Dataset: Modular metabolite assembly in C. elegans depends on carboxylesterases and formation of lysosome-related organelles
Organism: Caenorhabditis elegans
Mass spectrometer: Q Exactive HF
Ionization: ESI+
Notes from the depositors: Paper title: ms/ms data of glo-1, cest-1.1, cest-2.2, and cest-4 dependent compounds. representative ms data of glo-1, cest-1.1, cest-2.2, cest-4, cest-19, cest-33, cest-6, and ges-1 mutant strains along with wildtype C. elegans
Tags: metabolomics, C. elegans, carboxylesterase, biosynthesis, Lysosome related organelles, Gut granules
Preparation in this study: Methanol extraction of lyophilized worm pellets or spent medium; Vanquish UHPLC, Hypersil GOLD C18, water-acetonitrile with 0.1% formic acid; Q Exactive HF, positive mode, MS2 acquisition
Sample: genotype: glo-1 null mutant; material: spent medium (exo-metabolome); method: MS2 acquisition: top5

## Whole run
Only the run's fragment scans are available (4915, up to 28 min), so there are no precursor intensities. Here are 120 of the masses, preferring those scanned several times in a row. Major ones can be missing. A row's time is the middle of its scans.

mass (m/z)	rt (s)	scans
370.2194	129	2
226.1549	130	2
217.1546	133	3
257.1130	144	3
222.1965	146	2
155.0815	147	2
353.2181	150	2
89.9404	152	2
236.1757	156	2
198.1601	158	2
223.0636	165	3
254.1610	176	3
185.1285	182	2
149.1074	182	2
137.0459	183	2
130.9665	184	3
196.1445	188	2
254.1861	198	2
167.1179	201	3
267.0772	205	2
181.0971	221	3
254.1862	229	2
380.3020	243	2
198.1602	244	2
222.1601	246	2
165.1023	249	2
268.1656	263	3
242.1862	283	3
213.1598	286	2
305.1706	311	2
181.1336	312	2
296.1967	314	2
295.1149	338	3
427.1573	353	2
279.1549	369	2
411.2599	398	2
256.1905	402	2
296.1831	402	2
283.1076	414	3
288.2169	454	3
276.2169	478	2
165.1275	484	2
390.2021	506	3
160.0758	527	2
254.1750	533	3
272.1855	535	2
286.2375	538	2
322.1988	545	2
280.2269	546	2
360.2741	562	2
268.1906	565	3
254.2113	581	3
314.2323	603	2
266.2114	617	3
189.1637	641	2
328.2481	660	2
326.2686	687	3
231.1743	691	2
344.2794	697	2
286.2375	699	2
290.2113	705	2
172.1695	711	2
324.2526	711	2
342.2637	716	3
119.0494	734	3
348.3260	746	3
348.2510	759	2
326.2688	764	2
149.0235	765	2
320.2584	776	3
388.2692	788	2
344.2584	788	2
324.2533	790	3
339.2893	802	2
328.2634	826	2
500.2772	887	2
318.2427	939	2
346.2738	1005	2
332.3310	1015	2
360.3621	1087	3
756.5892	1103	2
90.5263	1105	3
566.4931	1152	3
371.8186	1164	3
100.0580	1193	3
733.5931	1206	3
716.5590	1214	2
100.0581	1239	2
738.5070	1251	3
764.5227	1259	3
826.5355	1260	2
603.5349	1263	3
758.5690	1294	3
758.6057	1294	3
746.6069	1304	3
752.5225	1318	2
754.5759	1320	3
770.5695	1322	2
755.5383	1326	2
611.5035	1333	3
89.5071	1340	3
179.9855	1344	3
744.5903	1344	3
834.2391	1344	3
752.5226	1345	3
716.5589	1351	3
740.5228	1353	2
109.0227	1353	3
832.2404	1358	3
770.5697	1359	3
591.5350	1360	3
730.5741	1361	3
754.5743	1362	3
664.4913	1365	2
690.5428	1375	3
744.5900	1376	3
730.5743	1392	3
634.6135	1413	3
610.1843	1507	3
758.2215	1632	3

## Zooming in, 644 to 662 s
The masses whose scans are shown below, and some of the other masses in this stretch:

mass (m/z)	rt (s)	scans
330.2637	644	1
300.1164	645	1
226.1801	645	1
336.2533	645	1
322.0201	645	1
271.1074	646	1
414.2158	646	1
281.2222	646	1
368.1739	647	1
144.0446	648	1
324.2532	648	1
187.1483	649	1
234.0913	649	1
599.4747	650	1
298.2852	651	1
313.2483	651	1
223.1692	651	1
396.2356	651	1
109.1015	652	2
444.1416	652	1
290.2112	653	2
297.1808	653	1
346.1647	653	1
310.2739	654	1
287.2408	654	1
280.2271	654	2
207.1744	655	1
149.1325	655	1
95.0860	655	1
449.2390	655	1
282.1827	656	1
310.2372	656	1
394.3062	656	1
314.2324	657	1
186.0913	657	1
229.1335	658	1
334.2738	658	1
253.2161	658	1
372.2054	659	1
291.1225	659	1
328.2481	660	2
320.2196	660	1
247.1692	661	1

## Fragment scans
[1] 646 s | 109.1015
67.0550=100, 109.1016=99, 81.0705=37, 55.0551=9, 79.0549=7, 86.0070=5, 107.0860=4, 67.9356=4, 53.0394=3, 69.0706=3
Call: Composition C8H13+; not identified further.
Fragment ions:
109.1016 = precursor
81.0705 = C6H9+ loss of C2H4
79.0549 = C6H7+ loss of C2H6
67.0550 = C5H7+ loss of C3H6
55.0551 = C4H7+ loss of C4H6

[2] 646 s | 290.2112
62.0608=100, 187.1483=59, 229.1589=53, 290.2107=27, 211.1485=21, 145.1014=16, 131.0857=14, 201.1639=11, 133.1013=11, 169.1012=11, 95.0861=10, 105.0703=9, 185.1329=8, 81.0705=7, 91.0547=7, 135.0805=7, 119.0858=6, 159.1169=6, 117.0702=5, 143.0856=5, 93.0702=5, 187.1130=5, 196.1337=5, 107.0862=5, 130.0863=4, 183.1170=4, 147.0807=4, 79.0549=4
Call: Composition C18H28NO2+; not identified further.
Fragment ions:
290.2107 = precursor
229.1589 = C16H21O+ loss of C2H7NO
211.1485 = C16H19+
201.1639 = C15H21+ loss of C3H7NO2
196.1337 = C11H18NO2+ loss of C7H10
187.1483 = C14H19+ loss of C4H9NO2
187.1130 = C13H15O+ loss of C5H13NO
185.1329 = C14H17+ loss of C4H11NO2
159.1169 = C12H15+ loss of C6H13NO2
145.1014 = C11H13+ loss of C7H15NO2
143.0856 = C11H11+ loss of C7H17NO2
135.0805 = C9H11O+ loss of C9H17NO
133.1013 = C10H13+ loss of C8H15NO2
131.0857 = C10H11+ loss of C8H17NO2
130.0863 = C6H12NO2+ loss of C12H16
119.0858 = C9H11+ loss of C9H17NO2
117.0702 = C9H9+ loss of C9H19NO2
107.0862 = C8H11+ loss of C10H17NO2
105.0703 = C8H9+ loss of C10H19NO2
95.0861 = C7H11+ loss of C11H17NO2
93.0702 = C7H9+ loss of C11H19NO2
91.0547 = C7H7+ loss of C11H21NO2
81.0705 = C6H9+
62.0608 = C2H8NO+

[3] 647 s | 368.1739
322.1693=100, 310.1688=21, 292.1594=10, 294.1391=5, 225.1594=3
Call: Ion formula probably C18H27ClN3O3+.
Fragment ions:
322.1693 = C17H25ClN3O+ loss of CH2O2
310.1688 = C16H25ClN3O+ loss of C2H2O2
292.1594 = C16H23ClN3+ loss of C2H4O3

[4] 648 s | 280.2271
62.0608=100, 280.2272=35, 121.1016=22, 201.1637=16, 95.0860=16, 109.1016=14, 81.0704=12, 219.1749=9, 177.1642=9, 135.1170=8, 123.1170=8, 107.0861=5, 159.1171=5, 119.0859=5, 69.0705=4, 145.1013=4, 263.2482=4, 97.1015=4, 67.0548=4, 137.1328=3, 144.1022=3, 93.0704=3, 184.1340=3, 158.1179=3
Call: Lipid: NAE 15:3 (C17H29NO2, [M+H]+).
Fragment ions:
280.2272 = precursor
219.1749 = C15H23O+ loss of C2H7NO
201.1637 = C15H21+
177.1642 = C13H21+ loss of C4H9NO2
135.1170 = C10H15+ loss of C7H15NO2
123.1170 = C9H15+ loss of C8H15NO2
121.1016 = C9H13+ loss of C8H17NO2
119.0859 = C9H11+ loss of C8H19NO2
109.1016 = C8H13+ loss of C9H17NO2
107.0861 = C8H11+ loss of C9H19NO2
95.0860 = C7H11+ loss of C10H19NO2
81.0704 = C6H9+ loss of C11H21NO2
62.0608 = C2H8NO+

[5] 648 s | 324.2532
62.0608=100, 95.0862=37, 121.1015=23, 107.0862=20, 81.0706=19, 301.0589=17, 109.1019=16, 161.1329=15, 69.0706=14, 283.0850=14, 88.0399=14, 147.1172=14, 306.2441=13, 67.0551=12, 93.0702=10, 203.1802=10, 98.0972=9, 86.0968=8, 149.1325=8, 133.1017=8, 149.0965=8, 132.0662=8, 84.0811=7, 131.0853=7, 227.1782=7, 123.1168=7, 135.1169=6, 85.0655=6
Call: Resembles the [M+H]+ spectrum of NAE 18:3 (m/z 322.2741); the precursor differs by +O -CH2. Ion C19H34NO3+, neutral C19H33NO3. Treat the relationship as a lead only.
Fragment ions:
306.2441 = C19H32NO2+ loss of H2O
161.1329 = C12H17+ loss of C7H17NO3
149.1325 = C11H17+ loss of C8H17NO3
149.0965 = C10H13O+ loss of C9H21NO2
147.1172 = C11H15+ loss of C8H19NO3
135.1169 = C10H15+ loss of C9H19NO3
133.1017 = C10H13+ loss of C9H21NO3
131.0853 = C10H11+
123.1168 = C9H15+
121.1015 = C9H13+
109.1019 = C8H13+
107.0862 = C8H11+
95.0862 = C7H11+
93.0702 = C7H9+
85.0655 = C5H9O+
81.0706 = C6H9+
69.0706 = C5H9+
67.0551 = C5H7+
62.0608 = C2H8NO+

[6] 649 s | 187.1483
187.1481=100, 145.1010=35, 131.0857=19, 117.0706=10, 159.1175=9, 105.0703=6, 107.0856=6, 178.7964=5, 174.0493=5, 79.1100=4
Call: Composition C14H19+; not identified further.
Fragment ions:
187.1481 = precursor
159.1175 = C12H15+ loss of C2H4
145.1010 = C11H13+ loss of C3H6
131.0857 = C10H11+ loss of C4H8
117.0706 = C9H9+ loss of C5H10
107.0856 = C8H11+ loss of C6H8
105.0703 = C8H9+ loss of C6H10

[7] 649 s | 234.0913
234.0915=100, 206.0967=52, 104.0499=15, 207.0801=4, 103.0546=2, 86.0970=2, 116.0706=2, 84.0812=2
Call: Composition C16H12NO+; not identified further.
Fragment ions:
234.0915 = precursor
206.0967 = C15H12N+ loss of CO
104.0499 = C7H6N+ loss of C9H6O
103.0546 = C8H7+ loss of C8H5NO

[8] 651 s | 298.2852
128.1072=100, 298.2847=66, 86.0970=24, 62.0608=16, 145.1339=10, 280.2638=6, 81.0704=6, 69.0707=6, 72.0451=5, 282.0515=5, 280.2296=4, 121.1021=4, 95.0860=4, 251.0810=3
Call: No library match. Candidate ion formulas, none certain: C17H36N3O+ 0.56. The first would be C17H35N3O as [M+H]+. If C17H36N3O+: fragment formulas: 145.1339 C7H17N2O+, 128.1072 C7H14NO+, 86.0970 C5H12N+, 81.0704 C6H9+, 72.0451 C3H6NO+, 69.0707 C5H9+, 62.0608 C2H8NO+.

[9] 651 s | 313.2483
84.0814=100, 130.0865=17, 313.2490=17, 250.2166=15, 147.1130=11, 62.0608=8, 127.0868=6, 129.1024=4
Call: Composition C17H33N2O3+; not identified further. Likely class: Carboxylic acids and derivatives.
Fragment ions:
313.2490 = precursor
250.2166 = C16H28NO+ loss of CH5NO2
147.1130 = C6H15N2O2+ loss of C11H18O
130.0865 = C6H12NO2+ loss of C11H21NO
127.0868 = C6H11N2O+ loss of C11H22O2
84.0814 = C5H10N+
62.0608 = C2H8NO+

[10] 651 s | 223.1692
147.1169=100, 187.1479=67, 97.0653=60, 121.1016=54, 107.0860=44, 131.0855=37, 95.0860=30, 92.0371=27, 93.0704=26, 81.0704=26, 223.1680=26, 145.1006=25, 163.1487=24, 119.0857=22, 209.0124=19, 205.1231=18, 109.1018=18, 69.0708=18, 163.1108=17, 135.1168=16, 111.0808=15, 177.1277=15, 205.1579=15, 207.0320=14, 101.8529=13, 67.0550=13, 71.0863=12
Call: Composition C14H23O2+; not identified further.
Fragment ions:
223.1680 = precursor
177.1277 = C12H17O+ loss of C2H6O
163.1487 = C12H19+ loss of C2H4O2
147.1169 = C11H15+ loss of C3H8O2
135.1168 = C10H15+ loss of C4H8O2
121.1016 = C9H13+ loss of C5H10O2
119.0857 = C9H11+ loss of C5H12O2
111.0808 = C7H11O+ loss of C7H12O
109.1018 = C8H13+ loss of C6H10O2
107.0860 = C8H11+ loss of C6H12O2
97.0653 = C6H9O+ loss of C8H14O
95.0860 = C7H11+ loss of C7H12O2
93.0704 = C7H9+ loss of C7H14O2
81.0704 = C6H9+ loss of C8H14O2
71.0863 = C5H11+ loss of C9H12O2
69.0708 = C5H9+ loss of C9H14O2
67.0550 = C5H7+ loss of C9H16O2

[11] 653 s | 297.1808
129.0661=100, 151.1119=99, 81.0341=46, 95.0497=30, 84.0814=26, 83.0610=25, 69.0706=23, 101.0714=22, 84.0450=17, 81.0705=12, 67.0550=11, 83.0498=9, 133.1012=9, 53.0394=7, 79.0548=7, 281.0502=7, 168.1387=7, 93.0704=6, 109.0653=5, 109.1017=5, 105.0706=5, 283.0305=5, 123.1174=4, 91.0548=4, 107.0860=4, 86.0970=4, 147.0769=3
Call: C15H25N2O4+; most likely C15H24N2O4 as [M+H]+. No structure assigned. Likely class: Carboxylic acids and derivatives.
Fragment ions:
168.1387 = C10H18NO+ loss of C5H7NO3
151.1119 = C10H15O+ loss of C5H10N2O3
133.1012 = C10H13+ loss of C5H12N2O4
129.0661 = C5H9N2O2+ loss of C10H16O2
123.1174 = C9H15+ loss of C6H10N2O4
109.1017 = C8H13+ loss of C7H12N2O4
109.0653 = C7H9O+ loss of C8H16N2O3
107.0860 = C8H11+ loss of C7H14N2O4
105.0706 = C8H9+ loss of C7H16N2O4
101.0714 = C4H9N2O+ loss of C11H16O3
95.0497 = C6H7O+
93.0704 = C7H9+
91.0548 = C7H7+
86.0970 = C5H12N+
84.0814 = C5H10N+
84.0450 = C4H6NO+
83.0610 = C4H7N2+
83.0498 = C5H7O+
81.0705 = C6H9+
81.0341 = C5H5O+
79.0548 = C6H7+
69.0706 = C5H9+
67.0550 = C5H7+
53.0394 = C4H5+

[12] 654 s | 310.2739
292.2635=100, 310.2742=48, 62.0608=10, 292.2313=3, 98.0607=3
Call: Composition C19H36NO2+; not identified further.

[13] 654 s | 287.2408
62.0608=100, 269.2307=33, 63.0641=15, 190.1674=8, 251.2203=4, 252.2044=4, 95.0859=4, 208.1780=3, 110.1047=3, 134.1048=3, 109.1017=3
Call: C16H32NO3+; most likely C16H31NO3 as [M+H]+. No structure assigned. What was isolated is the M+1 isotope of that ion.

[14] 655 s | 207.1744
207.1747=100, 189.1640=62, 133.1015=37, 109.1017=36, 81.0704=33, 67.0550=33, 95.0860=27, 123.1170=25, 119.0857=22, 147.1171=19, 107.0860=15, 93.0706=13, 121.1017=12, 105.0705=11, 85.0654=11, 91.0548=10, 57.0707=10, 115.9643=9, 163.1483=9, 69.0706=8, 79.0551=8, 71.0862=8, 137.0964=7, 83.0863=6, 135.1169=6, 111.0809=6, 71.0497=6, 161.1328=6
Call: Composition C14H23O+; not identified further.
Fragment ions:
207.1747 = precursor
189.1640 = C14H21+ loss of H2O
163.1483 = C12H19+ loss of C2H4O
161.1328 = C12H17+ loss of C2H6O
147.1171 = C11H15+ loss of C3H8O
137.0964 = C9H13O+ loss of C5H10
135.1169 = C10H15+ loss of C4H8O
133.1015 = C10H13+ loss of C4H10O
123.1170 = C9H15+ loss of C5H8O
121.1017 = C9H13+ loss of C5H10O
119.0857 = C9H11+ loss of C5H12O
111.0809 = C7H11O+ loss of C7H12
109.1017 = C8H13+ loss of C6H10O
107.0860 = C8H11+ loss of C6H12O
105.0705 = C8H9+ loss of C6H14O
95.0860 = C7H11+ loss of C7H12O
93.0706 = C7H9+ loss of C7H14O
91.0548 = C7H7+ loss of C7H16O
85.0654 = C5H9O+ loss of C9H14
83.0863 = C6H11+ loss of C8H12O
81.0704 = C6H9+ loss of C8H14O
79.0551 = C6H7+ loss of C8H16O
71.0862 = C5H11+ loss of C9H12O
71.0497 = C4H7O+ loss of C10H16
69.0706 = C5H9+ loss of C9H14O
67.0550 = C5H7+ loss of C9H16O
57.0707 = C4H9+ loss of C10H14O

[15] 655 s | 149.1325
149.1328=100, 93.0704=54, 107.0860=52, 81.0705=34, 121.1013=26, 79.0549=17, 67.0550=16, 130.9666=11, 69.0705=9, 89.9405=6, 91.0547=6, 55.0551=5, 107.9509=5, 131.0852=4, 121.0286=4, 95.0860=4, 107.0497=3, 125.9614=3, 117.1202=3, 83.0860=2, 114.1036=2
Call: Composition C11H17+; not identified further.
Fragment ions:
149.1328 = precursor
121.1013 = C9H13+ loss of C2H4
107.0860 = C8H11+ loss of C3H6
95.0860 = C7H11+ loss of C4H6
93.0704 = C7H9+ loss of C4H8
91.0547 = C7H7+ loss of C4H10
83.0860 = C6H11+ loss of C5H6
81.0705 = C6H9+ loss of C5H8
79.0549 = C6H7+ loss of C5H10
69.0705 = C5H9+ loss of C6H8
67.0550 = C5H7+ loss of C6H10
55.0551 = C4H7+ loss of C7H10

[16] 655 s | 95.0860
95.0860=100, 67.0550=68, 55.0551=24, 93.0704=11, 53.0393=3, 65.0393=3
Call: Composition C7H11+; not identified further.
Fragment ions:
95.0860 = precursor
67.0550 = C5H7+ loss of C2H4
55.0551 = C4H7+ loss of C3H4
53.0393 = C4H5+ loss of C3H6
Ranked candidates for C7H12O [M+H-H2O]+:
13% 2E,4Z-Heptadien-1-ol, CCC=CC=CCO
87% not listed

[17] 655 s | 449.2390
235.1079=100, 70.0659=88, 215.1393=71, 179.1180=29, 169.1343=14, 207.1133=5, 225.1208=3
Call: C22H33N4O6+; most likely C22H32N4O6 as [M+H]+. No structure assigned.
Fragment ions:
235.1079 = C12H15N2O3+
215.1393 = C10H19N2O3+
207.1133 = C11H15N2O2+
179.1180 = C10H15N2O+
169.1343 = C9H17N2O+
70.0659 = C4H8N+

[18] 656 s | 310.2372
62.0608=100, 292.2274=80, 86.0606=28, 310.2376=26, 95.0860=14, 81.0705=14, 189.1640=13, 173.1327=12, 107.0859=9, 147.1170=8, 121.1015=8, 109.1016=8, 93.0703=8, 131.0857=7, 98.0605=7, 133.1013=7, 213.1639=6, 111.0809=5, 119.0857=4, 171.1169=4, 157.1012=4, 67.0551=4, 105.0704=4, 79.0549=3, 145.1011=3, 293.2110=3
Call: Composition C18H32NO3+; not identified further.
Fragment ions:
310.2376 = precursor
292.2274 = C18H30NO2+ loss of H2O
213.1639 = C16H21+
189.1640 = C14H21+ loss of C4H11NO3
157.1012 = C12H13+
147.1170 = C11H15+ loss of C7H17NO3
133.1013 = C10H13+ loss of C8H19NO3
131.0857 = C10H11+
121.1015 = C9H13+ loss of C9H19NO3
119.0857 = C9H11+ loss of C9H21NO3
111.0809 = C7H11O+ loss of C11H21NO2
109.1016 = C8H13+
107.0859 = C8H11+
98.0605 = C5H8NO+
95.0860 = C7H11+
93.0703 = C7H9+
86.0606 = C4H8NO+
81.0705 = C6H9+
67.0551 = C5H7+
62.0608 = C2H8NO+

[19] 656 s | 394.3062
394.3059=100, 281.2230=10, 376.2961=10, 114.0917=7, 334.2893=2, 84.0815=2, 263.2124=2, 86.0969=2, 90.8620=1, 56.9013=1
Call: Ion formula probably C22H40N3O3+.
Fragment ions:
394.3059 = precursor
281.2230 = C16H29N2O2+ loss of C6H11NO
263.2124 = C16H27N2O+ loss of C6H13NO2
114.0917 = C6H12NO+
86.0969 = C5H12N+
84.0815 = C5H10N+
Ranked candidates for C22H39N3O3 [M+H]+:
25% CC(C)CC1NC(=O)C2(CCCCCOCC3CCCN3C1=O)CCNCC2
75% not listed

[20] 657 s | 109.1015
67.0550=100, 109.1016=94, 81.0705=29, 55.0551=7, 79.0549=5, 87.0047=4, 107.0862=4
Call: Composition C8H13+; not identified further.
Fragment ions:
109.1016 = precursor
81.0705 = C6H9+ loss of C2H4
79.0549 = C6H7+ loss of C2H6
67.0550 = C5H7+ loss of C3H6
55.0551 = C4H7+ loss of C4H6

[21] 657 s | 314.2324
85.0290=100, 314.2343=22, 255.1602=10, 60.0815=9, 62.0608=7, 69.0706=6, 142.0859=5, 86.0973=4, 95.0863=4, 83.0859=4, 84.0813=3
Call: Fragments are those of a acylcarnitine. Mass fits CAR 10:1, C17H31NO4, as [M+H]+. The chain is known only by its carbons and double bonds.
Fragment ions:
314.2343 = precursor
255.1602 = C14H23O4+ loss of C3H9N
142.0859 = C7H12NO2+ loss of C10H20O2
95.0863 = C7H11+
86.0973 = C5H12N+
85.0290 = C4H5O2+
69.0706 = C5H9+
62.0608 = C2H8NO+
60.0815 = C3H10N+

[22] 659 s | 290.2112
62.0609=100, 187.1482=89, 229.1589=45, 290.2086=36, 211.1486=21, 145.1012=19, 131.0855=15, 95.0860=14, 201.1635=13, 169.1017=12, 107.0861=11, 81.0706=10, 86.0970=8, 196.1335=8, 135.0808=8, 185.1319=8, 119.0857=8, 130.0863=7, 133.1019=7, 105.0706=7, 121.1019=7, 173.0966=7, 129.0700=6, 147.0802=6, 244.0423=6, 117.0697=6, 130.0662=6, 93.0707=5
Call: Composition C18H28NO2+; not identified further.
Fragment ions:
229.1589 = C16H21O+ loss of C2H7NO
211.1486 = C16H19+
196.1335 = C11H18NO2+ loss of C7H10
187.1482 = C14H19+ loss of C4H9NO2
173.0966 = C12H13O+ loss of C6H15NO
147.0802 = C10H11O+ loss of C8H17NO
145.1012 = C11H13+ loss of C7H15NO2
135.0808 = C9H11O+ loss of C9H17NO
133.1019 = C10H13+ loss of C8H15NO2
131.0855 = C10H11+ loss of C8H17NO2
130.0863 = C6H12NO2+ loss of C12H16
130.0662 = C9H8N+ loss of C9H20O2
129.0700 = C10H9+ loss of C8H19NO2
121.1019 = C9H13+ loss of C9H15NO2
119.0857 = C9H11+ loss of C9H17NO2
117.0697 = C9H9+ loss of C9H19NO2
107.0861 = C8H11+ loss of C10H17NO2
105.0706 = C8H9+ loss of C10H19NO2
95.0860 = C7H11+ loss of C11H17NO2
93.0707 = C7H9+ loss of C11H19NO2
86.0970 = C5H12N+
81.0706 = C6H9+
62.0609 = C2H8NO+

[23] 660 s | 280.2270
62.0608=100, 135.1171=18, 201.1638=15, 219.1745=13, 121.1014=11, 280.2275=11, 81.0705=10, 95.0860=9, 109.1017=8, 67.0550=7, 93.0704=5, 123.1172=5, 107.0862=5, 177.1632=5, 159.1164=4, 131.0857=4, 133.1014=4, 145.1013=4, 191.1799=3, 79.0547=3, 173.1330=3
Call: [M+H]+ of NAE 15:3, C17H29NO2 (rule-based lipid annotation).
Fragment ions:
280.2275 = precursor
219.1745 = C15H23O+ loss of C2H7NO
201.1638 = C15H21+
135.1171 = C10H15+ loss of C7H15NO2
123.1172 = C9H15+ loss of C8H15NO2
121.1014 = C9H13+ loss of C8H17NO2
109.1017 = C8H13+ loss of C9H17NO2
107.0862 = C8H11+ loss of C9H19NO2
95.0860 = C7H11+ loss of C10H19NO2
93.0704 = C7H9+ loss of C10H21NO2
81.0705 = C6H9+ loss of C11H21NO2
67.0550 = C5H7+
62.0608 = C2H8NO+

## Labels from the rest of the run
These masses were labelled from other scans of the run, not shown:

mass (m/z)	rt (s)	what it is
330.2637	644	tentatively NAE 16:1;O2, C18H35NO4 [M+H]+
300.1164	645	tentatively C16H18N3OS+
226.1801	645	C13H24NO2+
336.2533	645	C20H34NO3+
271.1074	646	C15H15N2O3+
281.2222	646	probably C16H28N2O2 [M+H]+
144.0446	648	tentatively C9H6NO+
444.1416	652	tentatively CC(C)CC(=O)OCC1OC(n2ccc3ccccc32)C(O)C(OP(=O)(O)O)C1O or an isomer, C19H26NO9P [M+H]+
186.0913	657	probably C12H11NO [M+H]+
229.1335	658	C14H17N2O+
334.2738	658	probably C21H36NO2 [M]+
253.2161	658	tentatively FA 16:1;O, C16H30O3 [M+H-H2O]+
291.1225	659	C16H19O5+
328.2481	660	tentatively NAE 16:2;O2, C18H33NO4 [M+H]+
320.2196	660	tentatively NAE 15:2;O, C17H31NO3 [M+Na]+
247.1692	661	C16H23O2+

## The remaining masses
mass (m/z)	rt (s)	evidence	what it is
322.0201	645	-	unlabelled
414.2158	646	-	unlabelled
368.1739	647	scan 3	tentatively C18H27ClN3O3+
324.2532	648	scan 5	probably C19H33NO3 [M+H]+
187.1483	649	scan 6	C14H19+
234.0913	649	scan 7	C16H12NO+
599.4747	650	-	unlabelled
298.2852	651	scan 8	unlabelled
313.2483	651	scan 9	C17H33N2O3+
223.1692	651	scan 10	C14H23O2+
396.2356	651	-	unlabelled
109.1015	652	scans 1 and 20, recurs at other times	C8H13+ (perhaps background, or a peak's tail)
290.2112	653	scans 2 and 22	C18H28NO2+
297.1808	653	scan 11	probably C15H24N2O4 [M+H]+
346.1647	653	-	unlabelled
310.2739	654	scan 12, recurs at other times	probably C19H36NO2+ (perhaps background, or a peak's tail)
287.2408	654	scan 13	perhaps an isotope peak of C16H32NO3+
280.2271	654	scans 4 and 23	NAE 15:3, C17H29NO2 [M+H]+
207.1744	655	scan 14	C14H23O+
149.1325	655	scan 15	C11H17+
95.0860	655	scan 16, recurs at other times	C7H11+ (perhaps background, or a peak's tail)
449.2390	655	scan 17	probably C22H32N4O6 [M+H]+
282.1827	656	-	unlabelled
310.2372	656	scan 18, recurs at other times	C18H32NO3+ (perhaps background, or a peak's tail)
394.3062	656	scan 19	tentatively C22H40N3O3+
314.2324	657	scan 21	CAR 10:1, C17H31NO4 [M+H]+
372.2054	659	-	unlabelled